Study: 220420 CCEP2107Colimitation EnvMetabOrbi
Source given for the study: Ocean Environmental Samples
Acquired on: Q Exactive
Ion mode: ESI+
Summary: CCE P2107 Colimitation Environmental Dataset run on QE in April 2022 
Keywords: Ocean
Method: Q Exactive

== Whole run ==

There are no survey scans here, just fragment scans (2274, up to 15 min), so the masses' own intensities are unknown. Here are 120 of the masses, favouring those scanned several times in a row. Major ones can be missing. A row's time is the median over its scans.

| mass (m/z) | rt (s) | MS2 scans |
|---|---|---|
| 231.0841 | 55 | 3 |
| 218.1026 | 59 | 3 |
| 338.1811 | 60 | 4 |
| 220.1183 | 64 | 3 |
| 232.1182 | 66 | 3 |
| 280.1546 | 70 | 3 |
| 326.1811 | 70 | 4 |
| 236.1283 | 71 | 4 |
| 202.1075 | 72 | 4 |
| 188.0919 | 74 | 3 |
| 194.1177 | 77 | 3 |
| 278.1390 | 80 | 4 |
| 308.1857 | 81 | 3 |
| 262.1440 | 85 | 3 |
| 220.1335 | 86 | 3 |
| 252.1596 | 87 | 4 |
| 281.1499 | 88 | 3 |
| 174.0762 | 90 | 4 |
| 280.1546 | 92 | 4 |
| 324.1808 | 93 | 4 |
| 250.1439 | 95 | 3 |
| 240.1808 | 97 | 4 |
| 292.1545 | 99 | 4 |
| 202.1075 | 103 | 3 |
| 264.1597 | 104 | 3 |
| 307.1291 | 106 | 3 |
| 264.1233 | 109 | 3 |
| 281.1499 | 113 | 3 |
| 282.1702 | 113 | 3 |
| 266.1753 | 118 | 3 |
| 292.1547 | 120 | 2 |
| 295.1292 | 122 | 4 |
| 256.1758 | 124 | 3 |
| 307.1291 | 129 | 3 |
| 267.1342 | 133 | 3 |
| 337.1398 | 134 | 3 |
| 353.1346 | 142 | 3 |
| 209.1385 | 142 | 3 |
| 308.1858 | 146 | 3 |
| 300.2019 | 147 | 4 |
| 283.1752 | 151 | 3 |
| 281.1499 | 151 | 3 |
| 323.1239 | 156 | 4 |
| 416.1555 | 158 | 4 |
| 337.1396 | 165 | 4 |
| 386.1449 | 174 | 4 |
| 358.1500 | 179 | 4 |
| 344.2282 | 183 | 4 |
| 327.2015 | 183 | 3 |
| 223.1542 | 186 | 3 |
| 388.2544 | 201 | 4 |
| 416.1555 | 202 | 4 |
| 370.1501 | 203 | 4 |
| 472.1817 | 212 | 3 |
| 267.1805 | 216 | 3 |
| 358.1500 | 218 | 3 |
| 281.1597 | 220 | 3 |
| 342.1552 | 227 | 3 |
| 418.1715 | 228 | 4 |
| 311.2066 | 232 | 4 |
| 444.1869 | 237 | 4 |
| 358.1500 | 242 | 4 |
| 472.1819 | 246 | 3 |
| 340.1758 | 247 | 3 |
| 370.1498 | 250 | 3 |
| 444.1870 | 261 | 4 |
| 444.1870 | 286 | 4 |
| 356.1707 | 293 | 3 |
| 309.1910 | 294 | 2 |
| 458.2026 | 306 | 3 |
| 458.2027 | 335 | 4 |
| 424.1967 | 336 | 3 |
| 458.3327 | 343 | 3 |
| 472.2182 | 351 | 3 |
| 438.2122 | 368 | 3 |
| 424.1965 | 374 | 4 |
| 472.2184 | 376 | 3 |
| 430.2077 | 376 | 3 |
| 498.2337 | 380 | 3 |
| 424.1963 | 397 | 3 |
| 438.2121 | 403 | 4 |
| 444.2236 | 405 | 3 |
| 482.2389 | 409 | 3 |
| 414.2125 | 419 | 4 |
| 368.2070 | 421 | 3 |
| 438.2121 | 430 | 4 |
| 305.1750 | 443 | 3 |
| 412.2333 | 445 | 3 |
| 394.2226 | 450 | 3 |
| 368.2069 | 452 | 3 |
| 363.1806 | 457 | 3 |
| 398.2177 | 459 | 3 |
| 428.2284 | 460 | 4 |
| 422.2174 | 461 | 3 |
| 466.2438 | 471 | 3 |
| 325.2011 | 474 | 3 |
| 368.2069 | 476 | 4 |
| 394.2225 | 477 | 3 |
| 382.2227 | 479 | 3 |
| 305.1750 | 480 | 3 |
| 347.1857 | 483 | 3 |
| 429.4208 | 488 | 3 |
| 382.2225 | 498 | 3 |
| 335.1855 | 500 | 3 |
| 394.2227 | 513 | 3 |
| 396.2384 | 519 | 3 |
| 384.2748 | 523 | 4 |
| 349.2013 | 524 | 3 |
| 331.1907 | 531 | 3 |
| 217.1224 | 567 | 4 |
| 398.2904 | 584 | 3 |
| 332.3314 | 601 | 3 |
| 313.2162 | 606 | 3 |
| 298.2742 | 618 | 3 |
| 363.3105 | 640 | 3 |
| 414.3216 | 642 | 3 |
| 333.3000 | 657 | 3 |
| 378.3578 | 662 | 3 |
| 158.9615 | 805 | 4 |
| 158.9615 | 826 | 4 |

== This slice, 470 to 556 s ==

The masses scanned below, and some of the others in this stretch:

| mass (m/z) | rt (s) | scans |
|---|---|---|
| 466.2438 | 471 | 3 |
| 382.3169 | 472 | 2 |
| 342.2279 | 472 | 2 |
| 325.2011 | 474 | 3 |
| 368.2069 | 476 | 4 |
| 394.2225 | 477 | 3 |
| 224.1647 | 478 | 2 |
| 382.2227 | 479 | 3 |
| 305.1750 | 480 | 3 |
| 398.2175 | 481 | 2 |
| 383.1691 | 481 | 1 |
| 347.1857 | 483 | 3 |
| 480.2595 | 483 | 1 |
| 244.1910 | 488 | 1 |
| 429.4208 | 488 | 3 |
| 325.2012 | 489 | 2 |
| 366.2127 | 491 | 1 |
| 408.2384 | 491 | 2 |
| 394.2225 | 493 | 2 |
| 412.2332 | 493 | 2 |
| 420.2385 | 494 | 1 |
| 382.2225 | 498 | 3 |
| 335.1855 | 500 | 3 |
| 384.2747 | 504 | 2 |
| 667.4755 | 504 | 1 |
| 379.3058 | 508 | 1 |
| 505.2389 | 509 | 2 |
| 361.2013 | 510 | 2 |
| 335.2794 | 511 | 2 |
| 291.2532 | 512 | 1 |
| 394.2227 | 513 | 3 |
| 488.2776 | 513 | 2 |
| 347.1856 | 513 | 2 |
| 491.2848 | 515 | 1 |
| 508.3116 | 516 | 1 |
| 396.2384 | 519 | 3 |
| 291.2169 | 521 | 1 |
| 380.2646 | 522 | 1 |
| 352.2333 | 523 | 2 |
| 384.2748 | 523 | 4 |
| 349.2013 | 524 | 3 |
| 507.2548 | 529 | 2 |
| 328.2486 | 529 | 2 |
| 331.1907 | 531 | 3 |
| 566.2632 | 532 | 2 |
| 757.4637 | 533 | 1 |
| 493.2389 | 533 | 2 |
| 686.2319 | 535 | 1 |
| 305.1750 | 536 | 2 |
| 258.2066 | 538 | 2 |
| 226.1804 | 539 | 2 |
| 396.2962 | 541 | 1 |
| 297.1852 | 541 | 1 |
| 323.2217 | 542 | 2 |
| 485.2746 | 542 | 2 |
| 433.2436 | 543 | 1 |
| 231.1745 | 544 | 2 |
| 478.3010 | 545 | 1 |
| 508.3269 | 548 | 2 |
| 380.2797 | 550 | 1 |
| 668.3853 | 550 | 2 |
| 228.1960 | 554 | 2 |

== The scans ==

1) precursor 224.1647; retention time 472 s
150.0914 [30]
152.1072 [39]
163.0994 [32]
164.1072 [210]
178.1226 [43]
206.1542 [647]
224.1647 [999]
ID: C13H22NO2+; most likely C13H21NO2 as [M+H]+. No structure assigned. (p = 0.86)

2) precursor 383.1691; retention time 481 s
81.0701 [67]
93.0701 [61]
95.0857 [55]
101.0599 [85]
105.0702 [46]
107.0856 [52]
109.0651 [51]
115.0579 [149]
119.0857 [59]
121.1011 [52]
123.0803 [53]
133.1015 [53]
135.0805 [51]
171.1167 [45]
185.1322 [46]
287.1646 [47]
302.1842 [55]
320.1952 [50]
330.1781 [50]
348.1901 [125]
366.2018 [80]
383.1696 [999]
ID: Ion formula probably C17H28NaO8+. Another ion of the same compound would help confirm this. (p = 0.60)

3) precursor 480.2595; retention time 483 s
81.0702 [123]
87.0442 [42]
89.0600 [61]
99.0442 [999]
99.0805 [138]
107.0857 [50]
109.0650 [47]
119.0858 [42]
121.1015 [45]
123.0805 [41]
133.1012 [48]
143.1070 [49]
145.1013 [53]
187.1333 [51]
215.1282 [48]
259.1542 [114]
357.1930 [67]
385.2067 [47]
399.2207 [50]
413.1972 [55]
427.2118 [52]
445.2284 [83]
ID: C25H38NO8+; most likely C25H34O8 as [M+NH4]+. No structure assigned. (p = 0.93)

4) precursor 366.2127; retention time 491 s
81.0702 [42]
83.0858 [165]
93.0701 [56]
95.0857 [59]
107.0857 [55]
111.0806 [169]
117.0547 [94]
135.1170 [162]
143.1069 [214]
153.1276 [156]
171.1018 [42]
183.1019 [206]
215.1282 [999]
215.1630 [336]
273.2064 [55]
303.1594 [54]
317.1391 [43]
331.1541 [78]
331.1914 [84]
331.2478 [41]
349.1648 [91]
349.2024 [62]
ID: C16H32NO8+; most likely C16H28O8 as [M+NH4]+. No structure assigned. (p = 0.87)

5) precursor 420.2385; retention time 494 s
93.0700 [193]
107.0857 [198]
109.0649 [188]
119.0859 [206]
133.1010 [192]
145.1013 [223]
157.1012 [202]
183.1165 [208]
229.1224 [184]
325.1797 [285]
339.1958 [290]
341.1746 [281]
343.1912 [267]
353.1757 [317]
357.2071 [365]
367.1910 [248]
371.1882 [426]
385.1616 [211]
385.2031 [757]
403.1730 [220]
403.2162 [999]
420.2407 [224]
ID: Peaks explained: 357.2071 C22H29O4+, 353.1757 C22H25O4+, 343.1912 C21H27O4+, 341.1746 C21H25O4+, 339.1958 C22H27O3+, 325.1797 C21H25O3+. C23H34NO6+; most likely C23H30O6 as [M+NH4]+. No structure assigned. (p = 0.94)

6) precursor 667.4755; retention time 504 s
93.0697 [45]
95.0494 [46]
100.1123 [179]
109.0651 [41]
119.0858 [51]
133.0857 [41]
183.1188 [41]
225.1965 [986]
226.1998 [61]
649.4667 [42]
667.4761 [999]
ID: Small ions: 119.0858 C9H11+, 100.1123 C6H14N+.

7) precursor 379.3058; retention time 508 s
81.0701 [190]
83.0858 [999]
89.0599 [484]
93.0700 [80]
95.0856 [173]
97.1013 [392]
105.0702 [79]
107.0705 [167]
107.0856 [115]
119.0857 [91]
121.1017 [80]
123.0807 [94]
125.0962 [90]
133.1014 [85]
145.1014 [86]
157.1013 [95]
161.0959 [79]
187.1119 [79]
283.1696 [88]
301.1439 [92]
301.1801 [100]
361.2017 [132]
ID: Ion formula probably C20H43O6+. (p = 0.56)

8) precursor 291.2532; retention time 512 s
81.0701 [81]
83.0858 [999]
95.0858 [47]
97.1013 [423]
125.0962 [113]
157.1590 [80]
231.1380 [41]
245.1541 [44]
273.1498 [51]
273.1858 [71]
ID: Fragments: 157.1590 C10H21O+, 125.0962 C8H13O+, 97.1013 C7H13+, 95.0858 C7H11+, 83.0858 C6H11+, 81.0701 C6H9+. C16H35O4+; most likely C16H34O4 as [M+H]+. No structure assigned. (p = 0.95)

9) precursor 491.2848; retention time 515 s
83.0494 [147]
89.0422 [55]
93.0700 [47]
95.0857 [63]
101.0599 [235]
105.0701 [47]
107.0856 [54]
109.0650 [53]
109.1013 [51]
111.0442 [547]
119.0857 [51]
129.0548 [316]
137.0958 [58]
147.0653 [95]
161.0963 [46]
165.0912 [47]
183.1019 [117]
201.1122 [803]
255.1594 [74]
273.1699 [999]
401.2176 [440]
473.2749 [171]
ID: Ion formula C24H43O10+; adduct and structure open. (p = 1.00) Likely class: Carboxylic acids and derivatives.

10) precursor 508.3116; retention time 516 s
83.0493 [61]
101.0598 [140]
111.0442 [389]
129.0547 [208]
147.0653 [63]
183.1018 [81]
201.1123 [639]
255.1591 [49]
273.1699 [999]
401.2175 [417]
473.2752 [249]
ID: C24H46NO10+; most likely C24H42O10 as [M+NH4]+. No structure assigned. (p = 0.99).
Candidates for C24H42O10 [M+NH4]+, with the chance of each:
40% O=C(CCCCC(=O)OCCCCOC(=O)CCCCC(=O)OCCCCO)OCCCCO
60% something else

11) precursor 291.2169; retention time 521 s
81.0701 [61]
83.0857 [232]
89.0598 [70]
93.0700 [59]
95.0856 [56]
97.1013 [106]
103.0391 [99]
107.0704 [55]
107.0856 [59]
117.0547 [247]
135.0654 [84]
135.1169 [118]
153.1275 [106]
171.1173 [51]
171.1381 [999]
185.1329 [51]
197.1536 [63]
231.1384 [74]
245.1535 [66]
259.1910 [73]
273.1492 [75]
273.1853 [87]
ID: Assigned ions: 171.1381 C10H19O2+, 117.0547 C5H9O3+. C15H31O5+; most likely C15H30O5 as [M+H]+. No structure assigned. (p = 1.00)

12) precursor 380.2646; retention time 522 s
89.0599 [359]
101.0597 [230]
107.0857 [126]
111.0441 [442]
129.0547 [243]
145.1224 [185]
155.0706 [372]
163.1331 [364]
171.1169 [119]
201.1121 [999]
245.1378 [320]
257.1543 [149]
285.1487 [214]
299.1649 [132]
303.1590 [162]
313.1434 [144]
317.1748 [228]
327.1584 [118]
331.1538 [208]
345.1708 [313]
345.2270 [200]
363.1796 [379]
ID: C18H38NO7+; most likely C18H34O7 as [M+NH4]+. No structure assigned. (p = 0.99)

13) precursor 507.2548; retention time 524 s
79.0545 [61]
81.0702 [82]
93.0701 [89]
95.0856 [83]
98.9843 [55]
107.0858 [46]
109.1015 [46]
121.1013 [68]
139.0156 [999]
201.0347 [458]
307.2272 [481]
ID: Small ions: 121.1013 C9H13+, 95.0856 C7H11+, 93.0701 C7H9+, 81.0702 C6H9+, 79.0545 C6H7+.

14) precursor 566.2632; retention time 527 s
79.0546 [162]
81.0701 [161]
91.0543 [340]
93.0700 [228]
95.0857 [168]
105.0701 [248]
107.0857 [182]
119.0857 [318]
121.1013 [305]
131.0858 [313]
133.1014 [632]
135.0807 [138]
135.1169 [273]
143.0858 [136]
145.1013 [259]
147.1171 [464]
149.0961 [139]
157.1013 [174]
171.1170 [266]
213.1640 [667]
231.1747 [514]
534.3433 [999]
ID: Ion formula probably C25H44NO11S+. (p = 0.75)

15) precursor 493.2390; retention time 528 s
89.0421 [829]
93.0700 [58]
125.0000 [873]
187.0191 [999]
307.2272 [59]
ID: Small ions: 93.0700 C7H9+. Tentative formulas, best first: C23H42O7PS+, score 0.08.

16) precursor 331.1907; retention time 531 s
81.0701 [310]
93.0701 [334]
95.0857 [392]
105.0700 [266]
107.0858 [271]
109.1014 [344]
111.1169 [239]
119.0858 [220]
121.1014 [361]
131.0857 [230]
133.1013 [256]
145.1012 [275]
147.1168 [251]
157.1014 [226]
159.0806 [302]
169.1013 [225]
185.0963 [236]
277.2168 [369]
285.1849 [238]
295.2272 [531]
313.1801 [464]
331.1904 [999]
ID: Precursor loses H2O to 313.1801, CH2O2 to 285.1849. Ion formula C20H27O4+; adduct and structure open. (p = 1.00)

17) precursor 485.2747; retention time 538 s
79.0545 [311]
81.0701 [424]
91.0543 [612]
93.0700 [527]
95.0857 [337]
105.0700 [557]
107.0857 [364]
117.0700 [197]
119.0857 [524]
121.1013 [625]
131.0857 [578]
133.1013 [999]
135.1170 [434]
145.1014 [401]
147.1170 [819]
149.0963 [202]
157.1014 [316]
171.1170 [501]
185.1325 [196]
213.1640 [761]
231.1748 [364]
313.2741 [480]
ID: Peaks explained: 213.1640 C16H21+, 147.1170 C11H15+, 133.1013 C10H13+, 131.0857 C10H11+, 121.1013 C9H13+, 91.0543 C7H7+. A weak lead: MGMG 16:4, C25H40O9, [M+H]+. (p = 0.60)

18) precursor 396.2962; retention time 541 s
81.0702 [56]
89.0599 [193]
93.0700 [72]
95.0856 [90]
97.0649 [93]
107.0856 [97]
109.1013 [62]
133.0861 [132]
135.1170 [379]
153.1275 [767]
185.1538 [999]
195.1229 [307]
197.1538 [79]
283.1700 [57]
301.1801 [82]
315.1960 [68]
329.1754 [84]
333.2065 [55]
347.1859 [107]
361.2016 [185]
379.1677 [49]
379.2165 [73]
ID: C19H42NO7+; most likely C19H38O7 as [M+NH4]+. No structure assigned. (p = 0.95)

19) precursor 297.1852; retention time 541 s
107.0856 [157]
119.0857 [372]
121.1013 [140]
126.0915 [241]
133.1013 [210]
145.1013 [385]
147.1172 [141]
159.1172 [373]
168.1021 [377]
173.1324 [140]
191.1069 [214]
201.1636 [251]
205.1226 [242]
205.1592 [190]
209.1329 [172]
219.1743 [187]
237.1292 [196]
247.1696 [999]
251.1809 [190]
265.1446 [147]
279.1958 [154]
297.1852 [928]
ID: Ion formula C20H25O2+; adduct and structure open. (p = 1.00)

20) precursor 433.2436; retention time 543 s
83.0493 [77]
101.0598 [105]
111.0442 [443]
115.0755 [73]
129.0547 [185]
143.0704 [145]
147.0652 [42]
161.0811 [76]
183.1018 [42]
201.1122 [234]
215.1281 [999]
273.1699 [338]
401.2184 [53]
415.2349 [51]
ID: C21H37O9+; most likely C21H36O9 as [M+H]+. No structure assigned. (p = 0.73)

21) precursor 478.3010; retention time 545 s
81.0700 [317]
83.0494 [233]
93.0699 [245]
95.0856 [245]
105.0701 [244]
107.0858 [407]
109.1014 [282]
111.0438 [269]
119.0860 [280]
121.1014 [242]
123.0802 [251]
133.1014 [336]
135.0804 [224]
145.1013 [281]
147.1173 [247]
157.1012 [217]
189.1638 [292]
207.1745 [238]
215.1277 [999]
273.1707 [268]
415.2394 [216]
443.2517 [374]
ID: C23H44NO9+; most likely C23H40O9 as [M+NH4]+. No structure assigned. This scan alone may not settle the call. (p = 0.76)

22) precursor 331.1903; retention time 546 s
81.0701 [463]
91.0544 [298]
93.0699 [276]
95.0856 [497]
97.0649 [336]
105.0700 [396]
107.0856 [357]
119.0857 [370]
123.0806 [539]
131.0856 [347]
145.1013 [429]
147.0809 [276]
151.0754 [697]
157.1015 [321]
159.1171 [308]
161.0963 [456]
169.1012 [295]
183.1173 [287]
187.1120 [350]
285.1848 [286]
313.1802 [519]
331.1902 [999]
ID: Assigned ions: 313.1802 C20H25O3+, 161.0963 C11H13O+, 145.1013 C11H13+, 123.0806 C8H11O+, 95.0856 C7H11+, 81.0701 C6H9+. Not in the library, but it fragments like Prorenoate (CC12CCC(=O)C=C1C1CC1C1C2CCC2(C)C1CCC2(O)CCC(=O)O) offset by -42.0470 = -C3H6. Formula C20H26O4, [M+H]+. The formula is firmer than the structure.

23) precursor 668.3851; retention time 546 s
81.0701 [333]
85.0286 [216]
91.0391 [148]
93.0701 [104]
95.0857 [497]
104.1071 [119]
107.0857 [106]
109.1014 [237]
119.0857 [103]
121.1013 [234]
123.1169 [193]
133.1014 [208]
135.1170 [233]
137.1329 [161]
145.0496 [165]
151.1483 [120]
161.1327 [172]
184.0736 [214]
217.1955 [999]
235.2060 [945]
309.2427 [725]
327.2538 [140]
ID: Ion formula probably C31H58NO14+.

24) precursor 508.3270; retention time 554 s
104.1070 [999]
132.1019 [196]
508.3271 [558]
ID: [M+H]+ of C28H45NO7; probably CCC=CCC=CCC=CCC=CCC=CCC(=O)OCC(O)COC(OCC[N+](C)(C)C)C(=O)[O-] or a near isomer. (p = 0.71)

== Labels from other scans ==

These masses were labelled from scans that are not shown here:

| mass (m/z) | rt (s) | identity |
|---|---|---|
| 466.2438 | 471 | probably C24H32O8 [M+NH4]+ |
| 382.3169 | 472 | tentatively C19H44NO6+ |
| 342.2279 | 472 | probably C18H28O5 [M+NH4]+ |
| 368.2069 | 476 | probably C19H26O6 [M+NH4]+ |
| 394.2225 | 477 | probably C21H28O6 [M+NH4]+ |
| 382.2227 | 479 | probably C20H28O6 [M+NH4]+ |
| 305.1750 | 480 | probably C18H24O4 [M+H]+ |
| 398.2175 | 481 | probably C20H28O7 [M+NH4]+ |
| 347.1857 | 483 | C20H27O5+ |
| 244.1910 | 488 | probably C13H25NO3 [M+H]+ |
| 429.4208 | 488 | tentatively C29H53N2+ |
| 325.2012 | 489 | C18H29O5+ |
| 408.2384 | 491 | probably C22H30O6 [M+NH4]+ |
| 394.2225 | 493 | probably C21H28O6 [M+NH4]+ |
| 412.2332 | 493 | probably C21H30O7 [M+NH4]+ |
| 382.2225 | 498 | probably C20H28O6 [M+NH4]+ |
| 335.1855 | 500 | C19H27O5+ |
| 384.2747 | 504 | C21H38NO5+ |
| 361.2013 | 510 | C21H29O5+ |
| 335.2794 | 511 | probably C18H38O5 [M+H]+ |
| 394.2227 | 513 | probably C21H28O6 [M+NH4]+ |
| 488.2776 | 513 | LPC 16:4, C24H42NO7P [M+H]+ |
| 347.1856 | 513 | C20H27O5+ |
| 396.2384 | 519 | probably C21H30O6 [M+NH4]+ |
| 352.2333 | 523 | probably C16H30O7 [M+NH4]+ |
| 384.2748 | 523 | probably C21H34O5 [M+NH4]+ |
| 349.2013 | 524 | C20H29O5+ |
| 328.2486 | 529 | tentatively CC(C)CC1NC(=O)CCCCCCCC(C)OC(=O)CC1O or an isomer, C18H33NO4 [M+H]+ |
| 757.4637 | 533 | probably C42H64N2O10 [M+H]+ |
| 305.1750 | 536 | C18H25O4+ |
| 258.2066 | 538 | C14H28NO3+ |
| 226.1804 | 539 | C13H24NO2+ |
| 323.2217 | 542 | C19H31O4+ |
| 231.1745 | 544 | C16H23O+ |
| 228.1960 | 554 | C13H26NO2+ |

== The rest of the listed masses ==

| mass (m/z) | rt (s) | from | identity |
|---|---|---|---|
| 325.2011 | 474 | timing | probably [M+H]+ of the molecule that gives 342.2279 (C18H28O5) |
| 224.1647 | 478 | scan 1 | probably C13H21NO2 [M+H]+ |
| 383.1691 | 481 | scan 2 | tentatively C17H28NaO8+ |
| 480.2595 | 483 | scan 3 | probably C25H34O8 [M+NH4]+ |
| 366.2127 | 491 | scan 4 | probably C16H28O8 [M+NH4]+ |
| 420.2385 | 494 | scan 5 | probably C23H30O6 [M+NH4]+ |
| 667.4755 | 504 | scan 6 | unlabelled |
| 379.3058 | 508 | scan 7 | tentatively C20H43O6+ |
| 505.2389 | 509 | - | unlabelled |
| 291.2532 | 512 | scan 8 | probably C16H34O4 [M+H]+ |
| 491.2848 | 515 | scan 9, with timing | probably [M+H]+ of the molecule that gives 508.3116 (C24H42O10) |
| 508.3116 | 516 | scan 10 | probably C24H42O10 [M+NH4]+ |
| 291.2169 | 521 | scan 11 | probably C15H30O5 [M+H]+ |
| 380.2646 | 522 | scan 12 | probably C18H34O7 [M+NH4]+ |
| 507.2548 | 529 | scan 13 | unlabelled |
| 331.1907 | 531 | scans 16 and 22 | probably C20H26O4 [M+H]+ |
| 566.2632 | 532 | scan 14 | tentatively C25H44NO11S+ |
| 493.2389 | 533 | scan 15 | unlabelled |
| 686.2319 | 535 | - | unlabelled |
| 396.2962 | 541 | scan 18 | probably C19H38O7 [M+NH4]+ |
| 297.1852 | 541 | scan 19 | C20H25O2+ |
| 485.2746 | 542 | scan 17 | tentatively MGMG 16:4, C25H40O9 [M+H]+ |
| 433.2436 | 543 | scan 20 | probably C21H36O9 [M+H]+ |
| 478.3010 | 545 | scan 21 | probably C23H40O9 [M+NH4]+ |
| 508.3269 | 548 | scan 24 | likely CCC=CCC=CCC=CCC=CCC=CCC(=O)OCC(O)COC(OCC[N+](C)(C)C)C(=O)[O-] or an isomer, C28H45NO7 [M+H]+ |
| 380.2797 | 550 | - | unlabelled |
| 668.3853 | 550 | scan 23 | tentatively C31H58NO14+ |

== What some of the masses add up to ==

- At 472 s, 2 masses probably come from one molecule, C18H28O5: 342.2279 [M+NH4]+ and 325.2011 [M+H]+.
- At 516 s, 2 masses probably come from one molecule, C24H42O10: 508.3116 [M+NH4]+ and 491.2848 [M+H]+.